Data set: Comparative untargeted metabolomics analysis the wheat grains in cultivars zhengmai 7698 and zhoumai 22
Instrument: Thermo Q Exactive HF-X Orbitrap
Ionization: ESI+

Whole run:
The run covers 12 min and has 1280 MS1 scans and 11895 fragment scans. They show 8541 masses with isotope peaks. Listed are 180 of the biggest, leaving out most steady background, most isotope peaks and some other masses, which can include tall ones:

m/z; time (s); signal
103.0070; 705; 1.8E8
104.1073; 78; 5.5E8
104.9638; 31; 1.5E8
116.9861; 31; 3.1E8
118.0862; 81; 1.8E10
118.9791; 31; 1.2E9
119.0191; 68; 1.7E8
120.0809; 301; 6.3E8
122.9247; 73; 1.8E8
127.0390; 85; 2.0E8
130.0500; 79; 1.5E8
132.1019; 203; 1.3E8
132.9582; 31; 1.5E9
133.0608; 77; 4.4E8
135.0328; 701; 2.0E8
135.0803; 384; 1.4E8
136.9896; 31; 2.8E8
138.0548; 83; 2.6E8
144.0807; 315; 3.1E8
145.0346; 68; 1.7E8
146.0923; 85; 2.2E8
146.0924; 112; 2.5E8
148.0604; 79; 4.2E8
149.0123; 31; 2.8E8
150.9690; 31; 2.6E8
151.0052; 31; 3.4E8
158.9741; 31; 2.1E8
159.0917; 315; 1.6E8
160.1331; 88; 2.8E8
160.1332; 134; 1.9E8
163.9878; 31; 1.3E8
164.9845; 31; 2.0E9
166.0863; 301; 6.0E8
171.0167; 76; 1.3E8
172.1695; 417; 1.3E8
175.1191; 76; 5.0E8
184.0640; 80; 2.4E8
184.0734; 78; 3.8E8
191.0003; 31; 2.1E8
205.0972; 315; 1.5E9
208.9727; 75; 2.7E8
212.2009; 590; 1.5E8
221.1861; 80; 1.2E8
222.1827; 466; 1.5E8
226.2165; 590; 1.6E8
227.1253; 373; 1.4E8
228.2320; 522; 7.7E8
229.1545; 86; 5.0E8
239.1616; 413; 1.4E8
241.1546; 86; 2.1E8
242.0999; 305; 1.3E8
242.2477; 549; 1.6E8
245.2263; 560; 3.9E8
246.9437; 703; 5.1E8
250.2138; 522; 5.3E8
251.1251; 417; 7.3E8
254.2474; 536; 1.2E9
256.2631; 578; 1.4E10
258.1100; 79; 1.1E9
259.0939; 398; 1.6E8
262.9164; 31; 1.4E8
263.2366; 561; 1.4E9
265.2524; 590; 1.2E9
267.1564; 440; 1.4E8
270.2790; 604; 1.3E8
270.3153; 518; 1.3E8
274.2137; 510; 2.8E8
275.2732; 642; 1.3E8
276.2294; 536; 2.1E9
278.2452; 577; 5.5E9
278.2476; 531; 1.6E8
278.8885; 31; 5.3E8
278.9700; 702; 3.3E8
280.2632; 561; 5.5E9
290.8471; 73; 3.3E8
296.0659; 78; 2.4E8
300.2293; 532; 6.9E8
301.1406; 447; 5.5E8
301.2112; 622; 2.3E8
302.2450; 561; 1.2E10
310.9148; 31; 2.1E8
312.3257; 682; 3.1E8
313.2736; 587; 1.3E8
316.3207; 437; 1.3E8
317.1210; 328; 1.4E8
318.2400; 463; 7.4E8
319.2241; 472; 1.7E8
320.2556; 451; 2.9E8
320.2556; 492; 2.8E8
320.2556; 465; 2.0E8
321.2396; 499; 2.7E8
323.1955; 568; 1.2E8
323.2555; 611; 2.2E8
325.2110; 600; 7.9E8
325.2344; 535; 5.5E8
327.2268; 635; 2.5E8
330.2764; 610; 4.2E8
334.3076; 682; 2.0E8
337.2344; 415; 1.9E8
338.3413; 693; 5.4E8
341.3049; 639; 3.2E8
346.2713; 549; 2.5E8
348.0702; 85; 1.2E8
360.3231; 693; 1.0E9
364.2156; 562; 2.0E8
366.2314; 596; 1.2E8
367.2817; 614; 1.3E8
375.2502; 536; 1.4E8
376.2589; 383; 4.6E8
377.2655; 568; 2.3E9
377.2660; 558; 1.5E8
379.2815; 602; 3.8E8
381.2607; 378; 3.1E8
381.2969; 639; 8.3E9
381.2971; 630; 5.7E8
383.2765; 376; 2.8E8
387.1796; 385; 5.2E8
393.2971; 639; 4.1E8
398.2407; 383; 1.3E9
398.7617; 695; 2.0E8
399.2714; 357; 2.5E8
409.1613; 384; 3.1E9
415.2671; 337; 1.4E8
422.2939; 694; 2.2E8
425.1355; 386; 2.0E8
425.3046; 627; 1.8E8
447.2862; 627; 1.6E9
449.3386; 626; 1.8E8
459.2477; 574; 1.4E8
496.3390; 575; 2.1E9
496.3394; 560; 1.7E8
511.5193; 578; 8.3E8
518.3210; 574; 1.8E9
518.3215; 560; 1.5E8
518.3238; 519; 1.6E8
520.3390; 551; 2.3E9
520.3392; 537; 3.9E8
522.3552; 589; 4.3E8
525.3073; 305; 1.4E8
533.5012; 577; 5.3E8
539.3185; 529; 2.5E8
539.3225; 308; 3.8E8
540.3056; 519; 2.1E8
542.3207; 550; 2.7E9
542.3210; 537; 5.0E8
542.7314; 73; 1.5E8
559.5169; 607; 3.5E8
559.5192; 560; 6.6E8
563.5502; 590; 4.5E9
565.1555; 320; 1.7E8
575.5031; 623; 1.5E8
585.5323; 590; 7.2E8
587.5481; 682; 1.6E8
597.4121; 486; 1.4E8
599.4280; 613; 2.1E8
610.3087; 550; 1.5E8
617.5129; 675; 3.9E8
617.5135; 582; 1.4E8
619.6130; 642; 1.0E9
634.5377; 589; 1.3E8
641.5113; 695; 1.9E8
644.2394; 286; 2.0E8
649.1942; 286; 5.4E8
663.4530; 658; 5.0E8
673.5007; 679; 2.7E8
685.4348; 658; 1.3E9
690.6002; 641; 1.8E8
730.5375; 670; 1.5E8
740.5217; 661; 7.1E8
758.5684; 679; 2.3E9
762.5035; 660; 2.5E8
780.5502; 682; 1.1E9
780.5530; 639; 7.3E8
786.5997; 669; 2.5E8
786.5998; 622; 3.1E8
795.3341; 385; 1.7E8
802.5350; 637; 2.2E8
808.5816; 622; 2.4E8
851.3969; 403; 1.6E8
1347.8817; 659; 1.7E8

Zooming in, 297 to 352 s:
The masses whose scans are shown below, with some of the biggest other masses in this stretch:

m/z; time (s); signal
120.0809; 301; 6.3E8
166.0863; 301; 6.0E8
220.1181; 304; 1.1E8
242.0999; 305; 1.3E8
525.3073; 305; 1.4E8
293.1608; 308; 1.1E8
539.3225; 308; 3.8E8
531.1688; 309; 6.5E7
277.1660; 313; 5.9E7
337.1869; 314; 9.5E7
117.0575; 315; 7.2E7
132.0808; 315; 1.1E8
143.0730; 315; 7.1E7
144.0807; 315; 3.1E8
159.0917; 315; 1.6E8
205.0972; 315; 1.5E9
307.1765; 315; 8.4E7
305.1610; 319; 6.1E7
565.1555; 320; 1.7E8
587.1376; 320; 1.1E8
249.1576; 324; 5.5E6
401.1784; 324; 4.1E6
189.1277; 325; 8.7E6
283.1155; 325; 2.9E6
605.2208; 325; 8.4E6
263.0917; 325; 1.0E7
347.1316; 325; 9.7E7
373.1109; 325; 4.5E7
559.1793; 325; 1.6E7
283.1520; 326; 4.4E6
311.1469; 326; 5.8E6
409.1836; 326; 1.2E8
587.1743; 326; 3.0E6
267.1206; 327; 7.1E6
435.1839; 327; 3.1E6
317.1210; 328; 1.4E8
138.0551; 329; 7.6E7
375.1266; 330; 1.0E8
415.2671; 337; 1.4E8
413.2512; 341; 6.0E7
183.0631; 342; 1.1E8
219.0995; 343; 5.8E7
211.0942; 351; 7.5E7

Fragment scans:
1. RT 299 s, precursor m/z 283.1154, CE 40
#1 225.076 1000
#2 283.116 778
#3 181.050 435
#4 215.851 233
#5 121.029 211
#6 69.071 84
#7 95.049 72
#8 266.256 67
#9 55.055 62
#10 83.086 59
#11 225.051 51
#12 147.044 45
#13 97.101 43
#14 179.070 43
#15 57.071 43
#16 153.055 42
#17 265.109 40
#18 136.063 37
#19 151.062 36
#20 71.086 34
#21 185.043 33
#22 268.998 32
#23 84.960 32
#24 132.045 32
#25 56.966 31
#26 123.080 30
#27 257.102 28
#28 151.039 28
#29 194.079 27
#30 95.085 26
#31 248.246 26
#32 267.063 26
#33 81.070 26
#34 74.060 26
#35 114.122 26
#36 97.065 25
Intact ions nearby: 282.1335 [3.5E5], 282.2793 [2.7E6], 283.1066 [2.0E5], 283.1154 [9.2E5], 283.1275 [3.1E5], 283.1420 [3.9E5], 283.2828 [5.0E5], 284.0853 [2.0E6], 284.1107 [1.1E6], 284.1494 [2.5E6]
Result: Best ion formula, uncertain: C12H20NaO6+. The call may need more than this one scan. The spectrum may be mixed.

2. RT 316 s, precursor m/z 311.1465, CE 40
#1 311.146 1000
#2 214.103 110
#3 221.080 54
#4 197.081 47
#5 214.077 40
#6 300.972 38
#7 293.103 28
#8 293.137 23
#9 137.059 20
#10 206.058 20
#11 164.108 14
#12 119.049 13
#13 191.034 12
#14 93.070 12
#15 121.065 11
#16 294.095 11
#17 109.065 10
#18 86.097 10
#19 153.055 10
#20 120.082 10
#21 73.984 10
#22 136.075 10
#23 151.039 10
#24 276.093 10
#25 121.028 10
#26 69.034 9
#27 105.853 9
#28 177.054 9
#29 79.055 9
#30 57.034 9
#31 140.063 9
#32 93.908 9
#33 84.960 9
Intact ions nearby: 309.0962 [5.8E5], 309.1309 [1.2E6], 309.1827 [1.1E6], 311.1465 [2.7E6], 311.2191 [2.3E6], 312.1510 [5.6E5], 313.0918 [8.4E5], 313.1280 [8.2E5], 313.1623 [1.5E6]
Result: Neutral losses: H2O to 293.137. By mass alone: 109.065 C7H9O+, 93.070 C7H9+, 86.097 C5H12N+, 79.055 C6H7+, 69.034 C4H5O+, 57.034 C3H5O+.

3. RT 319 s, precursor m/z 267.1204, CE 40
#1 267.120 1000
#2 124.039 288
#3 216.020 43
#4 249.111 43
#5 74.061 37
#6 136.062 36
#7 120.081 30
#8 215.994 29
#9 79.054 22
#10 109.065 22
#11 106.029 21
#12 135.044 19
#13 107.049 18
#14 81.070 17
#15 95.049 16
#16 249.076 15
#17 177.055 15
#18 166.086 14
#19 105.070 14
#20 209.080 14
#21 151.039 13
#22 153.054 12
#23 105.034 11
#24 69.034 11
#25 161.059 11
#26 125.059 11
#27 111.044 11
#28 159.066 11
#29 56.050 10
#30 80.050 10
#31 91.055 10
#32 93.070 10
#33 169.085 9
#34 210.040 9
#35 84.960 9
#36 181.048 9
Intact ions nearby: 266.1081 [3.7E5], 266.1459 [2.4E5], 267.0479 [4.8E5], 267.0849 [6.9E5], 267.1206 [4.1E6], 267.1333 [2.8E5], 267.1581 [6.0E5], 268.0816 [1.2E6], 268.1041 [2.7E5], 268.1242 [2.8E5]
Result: Neutral losses: H2O to 249.111. By mass alone: 120.081 C8H10N+, 81.070 C6H9+, 79.054 C6H7+, 74.061 C3H8NO+.

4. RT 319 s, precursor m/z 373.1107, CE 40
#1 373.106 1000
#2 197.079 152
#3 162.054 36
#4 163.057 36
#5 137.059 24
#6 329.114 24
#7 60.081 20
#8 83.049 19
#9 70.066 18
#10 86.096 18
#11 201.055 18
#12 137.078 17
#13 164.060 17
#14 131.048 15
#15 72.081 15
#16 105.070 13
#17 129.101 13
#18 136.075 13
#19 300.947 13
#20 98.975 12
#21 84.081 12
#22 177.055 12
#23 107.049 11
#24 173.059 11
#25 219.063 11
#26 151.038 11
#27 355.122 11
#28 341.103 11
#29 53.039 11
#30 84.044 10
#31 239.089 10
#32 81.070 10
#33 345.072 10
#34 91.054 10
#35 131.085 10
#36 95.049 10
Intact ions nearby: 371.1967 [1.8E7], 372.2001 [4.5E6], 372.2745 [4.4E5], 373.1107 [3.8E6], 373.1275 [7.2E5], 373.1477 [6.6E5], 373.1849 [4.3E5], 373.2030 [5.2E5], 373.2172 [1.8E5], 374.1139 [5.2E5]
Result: Neutral losses: C6H8O6 to 197.079. By mass alone: 105.070 C8H9+, 91.054 C7H7+, 86.096 C5H12N+, 84.081 C5H10N+, 84.044 C4H6NO+, 81.070 C6H9+, 72.081 C4H10N+, 70.066 C4H8N+, 60.081 C3H10N+, 53.039 C4H5+.

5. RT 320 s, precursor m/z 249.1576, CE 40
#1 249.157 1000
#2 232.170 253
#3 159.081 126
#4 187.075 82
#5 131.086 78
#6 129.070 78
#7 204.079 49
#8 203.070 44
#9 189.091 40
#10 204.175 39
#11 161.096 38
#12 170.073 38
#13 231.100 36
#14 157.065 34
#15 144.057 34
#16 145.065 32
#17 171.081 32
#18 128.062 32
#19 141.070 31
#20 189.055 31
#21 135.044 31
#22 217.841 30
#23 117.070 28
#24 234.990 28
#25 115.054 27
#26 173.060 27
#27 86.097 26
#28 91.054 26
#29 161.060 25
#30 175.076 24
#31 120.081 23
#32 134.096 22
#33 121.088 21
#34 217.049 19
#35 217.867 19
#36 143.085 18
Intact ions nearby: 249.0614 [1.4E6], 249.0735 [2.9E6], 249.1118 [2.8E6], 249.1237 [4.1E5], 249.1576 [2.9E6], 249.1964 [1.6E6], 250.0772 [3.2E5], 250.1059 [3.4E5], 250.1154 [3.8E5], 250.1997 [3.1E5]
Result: By mass alone: 143.085 C11H11+, 86.097 C5H12N+. The spectrum may be mixed.

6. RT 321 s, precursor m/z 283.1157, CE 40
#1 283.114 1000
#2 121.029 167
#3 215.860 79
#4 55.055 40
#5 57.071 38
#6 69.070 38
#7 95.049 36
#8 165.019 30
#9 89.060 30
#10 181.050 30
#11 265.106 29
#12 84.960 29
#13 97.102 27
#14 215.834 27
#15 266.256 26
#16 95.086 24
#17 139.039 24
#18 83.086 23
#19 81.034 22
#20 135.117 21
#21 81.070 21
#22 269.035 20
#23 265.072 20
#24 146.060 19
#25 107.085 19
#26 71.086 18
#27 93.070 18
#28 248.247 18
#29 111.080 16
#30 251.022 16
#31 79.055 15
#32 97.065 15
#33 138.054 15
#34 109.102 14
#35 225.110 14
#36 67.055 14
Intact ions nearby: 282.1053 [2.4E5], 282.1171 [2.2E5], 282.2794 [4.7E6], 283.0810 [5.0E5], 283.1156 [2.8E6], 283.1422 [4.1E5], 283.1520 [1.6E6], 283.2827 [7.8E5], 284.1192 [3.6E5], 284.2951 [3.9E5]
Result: Best ion formula, uncertain: C12H20NaO6+. The call may need more than this one scan. (p = 0.64) The spectrum may be mixed.
Peaks:
- m/z 55.055 C4H7+
- m/z 57.071 C4H9+
- m/z 67.055 C5H7+
- m/z 69.070 C5H9+
- m/z 71.086 C5H11+
- m/z 79.055 C6H7+
- m/z 81.034 C5H5O+
- m/z 81.070 C6H9+
- m/z 83.086 C6H11+
- m/z 89.060 C4H9O2+
- m/z 93.070 C7H9+
- m/z 95.049 C6H7O+
- m/z 95.086 C7H11+
- m/z 97.065 C6H9O+
- m/z 97.102 C7H13+
- m/z 107.085 C8H11+
- m/z 109.102 C8H13+
- m/z 111.080 C7H11O+
- m/z 121.029 C7H5O2+
- m/z 135.117 C10H15+
- m/z 139.039 C7H7O3+
- m/z 181.050 C9H9O4+
- m/z 225.110 C10H18NaO4+ (C2H2O2 lost)
- m/z 265.106 C12H18NaO5+ (H2O lost)
- m/z 283.114 C12H20NaO6+ precursor

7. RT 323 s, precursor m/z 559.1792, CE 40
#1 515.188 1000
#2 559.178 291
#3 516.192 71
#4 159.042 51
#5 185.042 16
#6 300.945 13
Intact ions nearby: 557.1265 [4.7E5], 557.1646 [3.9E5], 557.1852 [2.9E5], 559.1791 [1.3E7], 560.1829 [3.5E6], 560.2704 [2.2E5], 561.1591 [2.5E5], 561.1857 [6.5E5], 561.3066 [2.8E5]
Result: Ion C26H32NaO12+, likely [M+Na]+ of C26H32O12; structure open. (p = 0.78).
Peaks:
- m/z 159.042 C8H8NaO2+
- m/z 515.188 C25H32NaO10+ (CO2 lost)
- m/z 559.178 C26H32NaO12+ precursor

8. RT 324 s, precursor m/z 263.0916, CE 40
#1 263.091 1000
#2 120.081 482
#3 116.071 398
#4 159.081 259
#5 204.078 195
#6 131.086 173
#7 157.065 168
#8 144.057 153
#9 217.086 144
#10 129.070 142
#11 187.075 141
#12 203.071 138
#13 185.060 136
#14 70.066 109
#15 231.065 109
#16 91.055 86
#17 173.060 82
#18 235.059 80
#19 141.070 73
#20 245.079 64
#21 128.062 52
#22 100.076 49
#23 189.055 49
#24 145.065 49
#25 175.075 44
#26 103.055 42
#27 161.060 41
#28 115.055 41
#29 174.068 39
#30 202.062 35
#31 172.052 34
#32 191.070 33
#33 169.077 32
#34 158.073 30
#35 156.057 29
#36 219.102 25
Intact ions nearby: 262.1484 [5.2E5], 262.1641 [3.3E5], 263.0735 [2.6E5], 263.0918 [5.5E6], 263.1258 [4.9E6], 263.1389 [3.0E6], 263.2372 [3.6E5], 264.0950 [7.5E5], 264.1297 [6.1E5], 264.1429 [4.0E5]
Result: By mass alone: 141.070 C11H9+, 131.086 C10H11+, 129.070 C10H9+, 120.081 C8H10N+, 116.071 C5H10NO2+, 115.055 C9H7+, 103.055 C8H7+, 100.076 C5H10NO+, 91.055 C7H7+, 70.066 C4H8N+. The spectrum may be mixed.

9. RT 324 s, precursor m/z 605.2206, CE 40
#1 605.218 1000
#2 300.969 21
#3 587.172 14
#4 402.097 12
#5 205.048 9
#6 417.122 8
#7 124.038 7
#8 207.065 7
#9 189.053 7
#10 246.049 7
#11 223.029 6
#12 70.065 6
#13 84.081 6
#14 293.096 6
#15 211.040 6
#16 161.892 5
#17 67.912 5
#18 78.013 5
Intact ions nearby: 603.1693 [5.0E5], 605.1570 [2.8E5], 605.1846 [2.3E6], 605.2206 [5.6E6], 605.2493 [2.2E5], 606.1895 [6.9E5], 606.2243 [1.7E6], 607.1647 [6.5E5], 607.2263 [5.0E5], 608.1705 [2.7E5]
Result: By mass alone: 84.081 C5H10N+, 70.065 C4H8N+.

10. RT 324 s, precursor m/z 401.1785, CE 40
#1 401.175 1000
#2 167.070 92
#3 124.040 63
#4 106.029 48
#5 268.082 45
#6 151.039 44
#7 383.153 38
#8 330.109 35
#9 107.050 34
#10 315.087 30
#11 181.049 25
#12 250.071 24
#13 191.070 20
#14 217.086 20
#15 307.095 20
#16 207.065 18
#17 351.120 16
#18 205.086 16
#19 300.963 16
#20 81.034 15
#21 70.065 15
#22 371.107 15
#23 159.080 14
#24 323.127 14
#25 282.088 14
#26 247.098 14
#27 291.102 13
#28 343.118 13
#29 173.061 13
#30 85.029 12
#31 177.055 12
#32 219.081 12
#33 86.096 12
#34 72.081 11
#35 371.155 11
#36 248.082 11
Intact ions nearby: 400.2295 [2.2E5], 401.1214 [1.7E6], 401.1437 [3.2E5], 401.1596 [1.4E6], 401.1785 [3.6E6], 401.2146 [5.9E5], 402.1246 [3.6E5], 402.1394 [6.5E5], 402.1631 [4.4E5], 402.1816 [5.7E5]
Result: By mass alone: 124.040 C6H6NO2+, 107.050 C7H7O+, 86.096 C5H12N+, 85.029 C4H5O2+, 81.034 C5H5O+, 72.081 C4H10N+, 70.065 C4H8N+. The spectrum may be mixed.

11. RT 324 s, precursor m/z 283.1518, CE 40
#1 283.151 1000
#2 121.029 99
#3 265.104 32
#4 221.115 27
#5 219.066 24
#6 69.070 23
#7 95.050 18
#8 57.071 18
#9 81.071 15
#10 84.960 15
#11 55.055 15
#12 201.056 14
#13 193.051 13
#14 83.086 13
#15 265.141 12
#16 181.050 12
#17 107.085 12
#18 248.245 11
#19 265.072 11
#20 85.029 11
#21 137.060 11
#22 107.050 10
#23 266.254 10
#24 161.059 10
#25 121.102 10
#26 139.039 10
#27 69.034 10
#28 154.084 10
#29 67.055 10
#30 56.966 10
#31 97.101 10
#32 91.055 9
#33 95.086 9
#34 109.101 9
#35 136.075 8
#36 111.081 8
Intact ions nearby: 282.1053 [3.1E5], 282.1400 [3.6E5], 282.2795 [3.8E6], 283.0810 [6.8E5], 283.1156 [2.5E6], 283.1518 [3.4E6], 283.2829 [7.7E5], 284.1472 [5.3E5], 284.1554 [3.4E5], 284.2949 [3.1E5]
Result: By mass alone: 121.102 C9H13+, 111.081 C7H11O+, 109.101 C8H13+, 107.085 C8H11+, 97.101 C7H13+, 95.086 C7H11+, 91.055 C7H7+, 85.029 C4H5O2+, 83.086 C6H11+, 81.071 C6H9+, 69.070 C5H9+, 69.034 C4H5O+, 67.055 C5H7+, 57.071 C4H9+, 55.055 C4H7+. The spectrum may be mixed.

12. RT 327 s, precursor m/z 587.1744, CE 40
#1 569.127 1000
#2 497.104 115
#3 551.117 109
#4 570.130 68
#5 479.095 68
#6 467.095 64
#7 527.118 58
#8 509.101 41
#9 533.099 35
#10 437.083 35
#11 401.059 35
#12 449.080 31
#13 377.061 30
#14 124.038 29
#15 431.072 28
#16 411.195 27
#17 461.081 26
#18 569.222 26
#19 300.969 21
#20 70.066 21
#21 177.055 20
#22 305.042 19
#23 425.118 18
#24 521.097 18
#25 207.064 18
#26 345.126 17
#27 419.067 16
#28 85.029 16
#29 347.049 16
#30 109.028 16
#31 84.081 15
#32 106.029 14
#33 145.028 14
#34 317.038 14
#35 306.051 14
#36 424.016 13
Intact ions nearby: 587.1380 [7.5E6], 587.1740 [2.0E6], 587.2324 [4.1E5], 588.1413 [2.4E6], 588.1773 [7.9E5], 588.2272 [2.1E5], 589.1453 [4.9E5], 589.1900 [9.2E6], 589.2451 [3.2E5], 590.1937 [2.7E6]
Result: Best ion formula, uncertain: C27H32NaO13+. Another ion of the same compound would help confirm this. The spectrum may be mixed.

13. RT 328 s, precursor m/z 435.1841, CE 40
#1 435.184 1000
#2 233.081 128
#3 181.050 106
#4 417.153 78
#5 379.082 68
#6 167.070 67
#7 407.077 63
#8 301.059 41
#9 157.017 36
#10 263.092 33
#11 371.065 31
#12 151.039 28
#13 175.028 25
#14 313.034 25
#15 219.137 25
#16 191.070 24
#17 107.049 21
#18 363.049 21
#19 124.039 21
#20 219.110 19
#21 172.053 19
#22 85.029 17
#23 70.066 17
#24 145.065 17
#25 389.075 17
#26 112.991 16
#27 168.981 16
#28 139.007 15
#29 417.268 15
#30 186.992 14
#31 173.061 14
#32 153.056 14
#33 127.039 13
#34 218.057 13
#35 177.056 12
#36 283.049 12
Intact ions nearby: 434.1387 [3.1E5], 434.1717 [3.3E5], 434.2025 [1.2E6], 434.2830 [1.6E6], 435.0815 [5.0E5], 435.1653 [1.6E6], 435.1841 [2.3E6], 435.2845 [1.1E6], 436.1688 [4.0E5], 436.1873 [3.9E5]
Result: By mass alone: 153.056 C8H9O3+, 107.049 C7H7O+, 85.029 C4H5O2+, 70.066 C4H8N+. The spectrum may be mixed.

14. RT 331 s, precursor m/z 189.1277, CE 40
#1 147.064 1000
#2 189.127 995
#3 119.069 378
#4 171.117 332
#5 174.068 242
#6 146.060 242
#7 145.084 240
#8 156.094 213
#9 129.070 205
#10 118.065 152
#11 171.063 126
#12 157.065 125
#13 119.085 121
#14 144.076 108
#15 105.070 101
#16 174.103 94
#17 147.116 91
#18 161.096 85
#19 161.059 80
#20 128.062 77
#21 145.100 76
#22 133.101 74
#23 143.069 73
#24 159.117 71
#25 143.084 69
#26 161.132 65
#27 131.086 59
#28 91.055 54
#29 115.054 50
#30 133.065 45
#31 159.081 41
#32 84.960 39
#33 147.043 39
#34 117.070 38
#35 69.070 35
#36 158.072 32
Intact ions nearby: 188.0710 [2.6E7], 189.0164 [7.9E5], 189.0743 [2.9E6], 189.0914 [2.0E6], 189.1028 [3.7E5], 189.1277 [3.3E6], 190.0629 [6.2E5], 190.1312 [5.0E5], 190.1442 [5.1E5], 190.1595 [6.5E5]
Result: Composition C13H17O+; not identified further. A better scan would help confirm this. The spectrum may be mixed.

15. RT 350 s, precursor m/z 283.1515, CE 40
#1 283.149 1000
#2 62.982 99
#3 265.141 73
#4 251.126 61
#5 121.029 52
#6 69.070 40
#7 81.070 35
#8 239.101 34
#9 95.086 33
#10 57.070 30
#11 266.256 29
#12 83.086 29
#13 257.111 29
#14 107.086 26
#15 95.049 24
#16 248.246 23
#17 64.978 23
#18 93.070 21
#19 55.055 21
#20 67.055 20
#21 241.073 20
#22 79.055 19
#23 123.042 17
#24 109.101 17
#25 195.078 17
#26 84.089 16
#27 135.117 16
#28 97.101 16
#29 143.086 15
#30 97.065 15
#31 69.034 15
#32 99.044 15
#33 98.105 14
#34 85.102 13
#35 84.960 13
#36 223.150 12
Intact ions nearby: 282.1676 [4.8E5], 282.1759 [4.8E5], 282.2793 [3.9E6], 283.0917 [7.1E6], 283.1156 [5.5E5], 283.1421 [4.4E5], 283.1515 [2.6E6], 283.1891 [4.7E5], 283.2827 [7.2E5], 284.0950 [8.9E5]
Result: Ion C13H24NaO5+, likely [M+Na]+ of C13H24O5; structure open. A better scan would help confirm this. (p = 0.79) The spectrum may be mixed.
Peaks:
- m/z 55.055 C4H7+
- m/z 57.070 C4H9+
- m/z 67.055 C5H7+
- m/z 69.034 C4H5O+
- m/z 69.070 C5H9+
- m/z 79.055 C6H7+
- m/z 81.070 C6H9+
- m/z 83.086 C6H11+
- m/z 85.102 C6H13+
- m/z 93.070 C7H9+
- m/z 95.049 C6H7O+
- m/z 95.086 C7H11+
- m/z 97.065 C6H9O+
- m/z 97.101 C7H13+
- m/z 99.044 C5H7O2+
- m/z 107.086 C8H11+
- m/z 109.101 C8H13+
- m/z 121.029 C7H5O2+
- m/z 123.042 C5H8NaO2+
- m/z 135.117 C10H15+
- m/z 143.086 C11H11+
- m/z 251.126 C12H20NaO4+ (CH4O lost)
- m/z 265.141 C13H22NaO4+ (H2O lost)
- m/z 283.149 C13H24NaO5+ precursor

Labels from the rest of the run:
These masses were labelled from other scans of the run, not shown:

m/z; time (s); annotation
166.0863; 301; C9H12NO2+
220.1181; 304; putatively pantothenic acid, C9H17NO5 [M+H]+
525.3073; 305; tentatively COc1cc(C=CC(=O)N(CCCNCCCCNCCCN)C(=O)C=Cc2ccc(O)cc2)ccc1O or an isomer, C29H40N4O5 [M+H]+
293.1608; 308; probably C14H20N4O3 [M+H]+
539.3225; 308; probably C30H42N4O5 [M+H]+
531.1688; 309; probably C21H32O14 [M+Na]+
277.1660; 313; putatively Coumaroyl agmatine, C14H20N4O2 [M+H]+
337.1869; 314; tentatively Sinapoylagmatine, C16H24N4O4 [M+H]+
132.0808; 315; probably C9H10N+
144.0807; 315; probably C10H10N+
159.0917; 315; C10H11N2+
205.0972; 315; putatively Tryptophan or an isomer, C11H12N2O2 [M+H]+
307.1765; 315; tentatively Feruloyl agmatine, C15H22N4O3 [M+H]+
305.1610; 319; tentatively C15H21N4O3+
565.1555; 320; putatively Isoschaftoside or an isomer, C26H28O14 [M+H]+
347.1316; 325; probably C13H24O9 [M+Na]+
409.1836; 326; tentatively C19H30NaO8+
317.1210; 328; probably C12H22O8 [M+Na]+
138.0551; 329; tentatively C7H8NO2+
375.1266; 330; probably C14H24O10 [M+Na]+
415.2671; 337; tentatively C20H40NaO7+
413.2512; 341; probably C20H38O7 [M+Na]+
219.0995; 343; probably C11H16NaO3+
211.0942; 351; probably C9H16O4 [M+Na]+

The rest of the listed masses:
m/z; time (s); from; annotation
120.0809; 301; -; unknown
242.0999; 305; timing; probably [M+Na]+ of the molecule that gives 220.1181 (putatively pantothenic acid)
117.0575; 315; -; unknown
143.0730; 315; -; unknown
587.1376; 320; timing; probably [M+Na]+ of the molecule that gives 565.1555 (putatively Isoschaftoside or an isomer)
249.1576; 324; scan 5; unknown
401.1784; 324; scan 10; unknown
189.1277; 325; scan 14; probably C13H17O+ (the spectrum may be mixed)
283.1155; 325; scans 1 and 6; tentatively C12H20NaO6+ (the spectrum may be mixed)
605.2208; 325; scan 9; unknown
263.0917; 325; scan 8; unknown
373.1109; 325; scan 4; unknown
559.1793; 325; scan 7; probably C26H32O12 [M+Na]+
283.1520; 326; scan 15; probably C13H24O5 [M+Na]+ (the spectrum may be mixed)
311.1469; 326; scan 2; unknown
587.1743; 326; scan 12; tentatively C27H32NaO13+ (the spectrum may be mixed)
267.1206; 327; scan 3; unknown
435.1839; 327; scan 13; unknown
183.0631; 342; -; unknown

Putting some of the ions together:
- At 304 s, 2 masses probably come from one molecule, putatively pantothenic acid (C9H17NO5): 220.1181 [M+H]+ and 242.0999 [M+Na]+.
- At 320 s, 2 masses probably come from one molecule, putatively Isoschaftoside or an isomer (C26H28O14): 565.1555 [M+H]+ and 587.1376 [M+Na]+.